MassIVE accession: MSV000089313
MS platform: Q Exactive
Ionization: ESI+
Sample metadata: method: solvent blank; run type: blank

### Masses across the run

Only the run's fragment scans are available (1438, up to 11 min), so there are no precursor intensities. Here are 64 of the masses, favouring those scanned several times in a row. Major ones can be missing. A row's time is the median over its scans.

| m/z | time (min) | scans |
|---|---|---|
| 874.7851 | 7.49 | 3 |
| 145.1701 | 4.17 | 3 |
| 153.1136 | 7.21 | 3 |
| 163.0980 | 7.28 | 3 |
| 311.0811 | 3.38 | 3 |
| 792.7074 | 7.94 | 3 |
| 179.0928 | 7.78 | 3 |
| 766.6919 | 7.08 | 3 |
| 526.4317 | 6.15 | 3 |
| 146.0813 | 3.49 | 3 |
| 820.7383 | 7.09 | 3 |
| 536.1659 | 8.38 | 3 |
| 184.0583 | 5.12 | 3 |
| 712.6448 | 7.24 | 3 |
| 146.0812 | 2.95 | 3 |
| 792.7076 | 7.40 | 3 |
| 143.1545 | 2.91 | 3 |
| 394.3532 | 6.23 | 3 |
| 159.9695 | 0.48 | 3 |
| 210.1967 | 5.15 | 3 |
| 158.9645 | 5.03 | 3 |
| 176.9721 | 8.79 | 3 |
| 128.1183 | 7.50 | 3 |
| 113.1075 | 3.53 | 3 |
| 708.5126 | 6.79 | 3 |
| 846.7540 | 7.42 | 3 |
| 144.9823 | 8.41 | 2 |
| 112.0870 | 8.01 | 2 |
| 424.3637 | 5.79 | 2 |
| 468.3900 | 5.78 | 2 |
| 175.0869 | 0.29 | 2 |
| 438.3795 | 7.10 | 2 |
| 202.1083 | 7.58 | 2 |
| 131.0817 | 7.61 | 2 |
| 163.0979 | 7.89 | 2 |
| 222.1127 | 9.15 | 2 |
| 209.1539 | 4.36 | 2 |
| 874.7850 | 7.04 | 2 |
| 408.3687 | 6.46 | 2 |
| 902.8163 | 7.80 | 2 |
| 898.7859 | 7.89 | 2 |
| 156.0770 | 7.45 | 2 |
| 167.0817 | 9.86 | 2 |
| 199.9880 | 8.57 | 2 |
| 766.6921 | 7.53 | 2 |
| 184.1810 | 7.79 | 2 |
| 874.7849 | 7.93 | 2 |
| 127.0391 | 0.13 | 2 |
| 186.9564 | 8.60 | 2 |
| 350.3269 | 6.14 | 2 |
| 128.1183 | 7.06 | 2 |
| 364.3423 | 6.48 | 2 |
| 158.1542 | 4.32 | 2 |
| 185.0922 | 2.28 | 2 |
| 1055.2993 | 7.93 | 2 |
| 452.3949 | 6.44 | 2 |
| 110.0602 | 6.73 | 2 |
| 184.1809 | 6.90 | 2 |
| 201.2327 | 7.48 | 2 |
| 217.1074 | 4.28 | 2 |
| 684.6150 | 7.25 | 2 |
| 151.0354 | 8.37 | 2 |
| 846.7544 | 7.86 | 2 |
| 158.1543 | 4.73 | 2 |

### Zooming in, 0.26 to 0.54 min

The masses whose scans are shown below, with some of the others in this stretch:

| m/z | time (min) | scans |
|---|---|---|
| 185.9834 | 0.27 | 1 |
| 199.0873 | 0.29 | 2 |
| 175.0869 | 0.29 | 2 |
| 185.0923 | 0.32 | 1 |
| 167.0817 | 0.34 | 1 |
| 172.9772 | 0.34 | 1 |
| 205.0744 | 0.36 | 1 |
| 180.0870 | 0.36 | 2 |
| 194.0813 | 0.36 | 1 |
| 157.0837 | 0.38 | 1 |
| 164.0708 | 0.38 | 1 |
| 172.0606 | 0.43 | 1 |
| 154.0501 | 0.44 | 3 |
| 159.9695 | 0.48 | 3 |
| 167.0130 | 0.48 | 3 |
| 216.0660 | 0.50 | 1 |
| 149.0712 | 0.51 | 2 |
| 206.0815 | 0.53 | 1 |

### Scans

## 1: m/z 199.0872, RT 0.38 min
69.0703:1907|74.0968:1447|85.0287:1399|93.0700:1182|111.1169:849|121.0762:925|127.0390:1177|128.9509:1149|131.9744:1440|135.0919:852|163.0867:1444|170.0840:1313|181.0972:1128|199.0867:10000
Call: Small ions: 135.0919 C8H11N2+, 121.0762 C7H9N2+, 111.1169 C8H15+, 93.0700 C7H9+, 69.0703 C5H9+.

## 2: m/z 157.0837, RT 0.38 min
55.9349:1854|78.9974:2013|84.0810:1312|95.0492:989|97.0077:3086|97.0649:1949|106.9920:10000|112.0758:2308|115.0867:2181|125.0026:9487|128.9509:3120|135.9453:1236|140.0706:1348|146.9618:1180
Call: Small ions: 115.0867 C5H11N2O+, 84.0810 C5H10N+.

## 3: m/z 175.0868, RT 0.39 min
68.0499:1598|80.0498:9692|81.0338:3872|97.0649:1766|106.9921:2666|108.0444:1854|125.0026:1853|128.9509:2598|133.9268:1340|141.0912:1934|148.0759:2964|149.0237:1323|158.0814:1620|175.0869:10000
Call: Best ion formula, uncertain: C10H11N2O+. (p = 0.81).
Fragment ions:
68.0499 = C4H6N+
80.0498 = C5H6N+ loss of C5H5NO
81.0338 = C5H5O+ loss of C5H6N2
97.0649 = C6H9O+ loss of C4H2N2
108.0444 = C6H6NO+ loss of C4H5N
148.0759 = C9H10NO+ loss of HCN
175.0869 = C10H11N2O+ precursor

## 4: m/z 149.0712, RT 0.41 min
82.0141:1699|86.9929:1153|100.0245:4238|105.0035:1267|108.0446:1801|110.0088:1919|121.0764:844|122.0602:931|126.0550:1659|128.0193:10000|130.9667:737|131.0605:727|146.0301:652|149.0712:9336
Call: The ion is C8H9N2O+. A better scan would help confirm this. Some main peaks are unassigned, so the spectrum may be mixed.

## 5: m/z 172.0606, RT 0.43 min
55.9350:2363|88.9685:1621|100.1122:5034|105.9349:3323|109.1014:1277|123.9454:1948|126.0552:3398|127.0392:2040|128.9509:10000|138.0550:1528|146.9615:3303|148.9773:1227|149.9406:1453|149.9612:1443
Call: The ion is C7H10NO4+. A better scan would help confirm this. Some main peaks are unassigned, so the spectrum may be mixed.

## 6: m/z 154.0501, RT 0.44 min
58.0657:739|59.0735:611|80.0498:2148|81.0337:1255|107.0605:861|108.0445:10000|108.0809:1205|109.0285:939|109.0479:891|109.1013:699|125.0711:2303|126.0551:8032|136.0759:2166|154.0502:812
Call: Ion C7H8NO3+, likely [M+H]+ of C7H7NO3; structure open. (p = 0.81).
Fragment ions:
80.0498 = C5H6N+ loss of C2H2O3
81.0337 = C5H5O+ loss of C2H3NO2
108.0445 = C6H6NO+ loss of CH2O2
109.0285 = C6H5O2+ loss of CH3NO
126.0551 = C6H8NO2+ loss of CO
154.0502 = C7H8NO3+ precursor

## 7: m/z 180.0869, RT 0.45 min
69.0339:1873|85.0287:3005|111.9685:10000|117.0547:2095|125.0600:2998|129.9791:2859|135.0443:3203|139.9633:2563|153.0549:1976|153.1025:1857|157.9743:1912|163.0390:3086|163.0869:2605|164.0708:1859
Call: Best ion formula, uncertain: C6H14NO5+. Some main peaks are unassigned, so the spectrum may be mixed.

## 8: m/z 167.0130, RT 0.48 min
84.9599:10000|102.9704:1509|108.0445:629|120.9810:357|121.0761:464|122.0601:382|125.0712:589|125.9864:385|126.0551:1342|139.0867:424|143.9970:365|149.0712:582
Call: Likely calcium adduct ion: CaC5H7N2O2+. (p = 0.65)

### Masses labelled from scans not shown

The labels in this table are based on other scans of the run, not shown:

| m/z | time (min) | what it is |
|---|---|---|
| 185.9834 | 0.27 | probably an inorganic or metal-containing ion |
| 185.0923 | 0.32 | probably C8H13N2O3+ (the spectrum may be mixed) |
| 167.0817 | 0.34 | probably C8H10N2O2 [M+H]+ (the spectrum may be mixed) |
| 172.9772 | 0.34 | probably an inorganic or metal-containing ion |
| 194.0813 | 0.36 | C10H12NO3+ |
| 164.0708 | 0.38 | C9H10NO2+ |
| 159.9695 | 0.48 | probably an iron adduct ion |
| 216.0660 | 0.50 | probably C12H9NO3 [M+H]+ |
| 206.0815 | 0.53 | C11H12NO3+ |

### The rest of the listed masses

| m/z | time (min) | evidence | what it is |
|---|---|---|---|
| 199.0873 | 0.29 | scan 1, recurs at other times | unknown (perhaps background, or a peak's tail) |
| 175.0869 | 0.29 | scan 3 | tentatively C10H11N2O+ |
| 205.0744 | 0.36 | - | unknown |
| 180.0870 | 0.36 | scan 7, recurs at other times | tentatively C6H14NO5+ (the spectrum may be mixed) (perhaps background, or a peak's tail) |
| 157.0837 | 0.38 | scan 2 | unknown |
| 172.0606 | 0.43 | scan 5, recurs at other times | probably C7H10NO4+ (the spectrum may be mixed) (perhaps background, or a peak's tail) |
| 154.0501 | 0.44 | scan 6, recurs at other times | probably C7H7NO3 [M+H]+ (perhaps background, or a peak's tail) |
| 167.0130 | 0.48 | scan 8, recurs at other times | probably a calcium adduct ion (perhaps background, or a peak's tail) |
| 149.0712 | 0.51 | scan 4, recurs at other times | probably C8H9N2O+ (the spectrum may be mixed) (perhaps background, or a peak's tail) |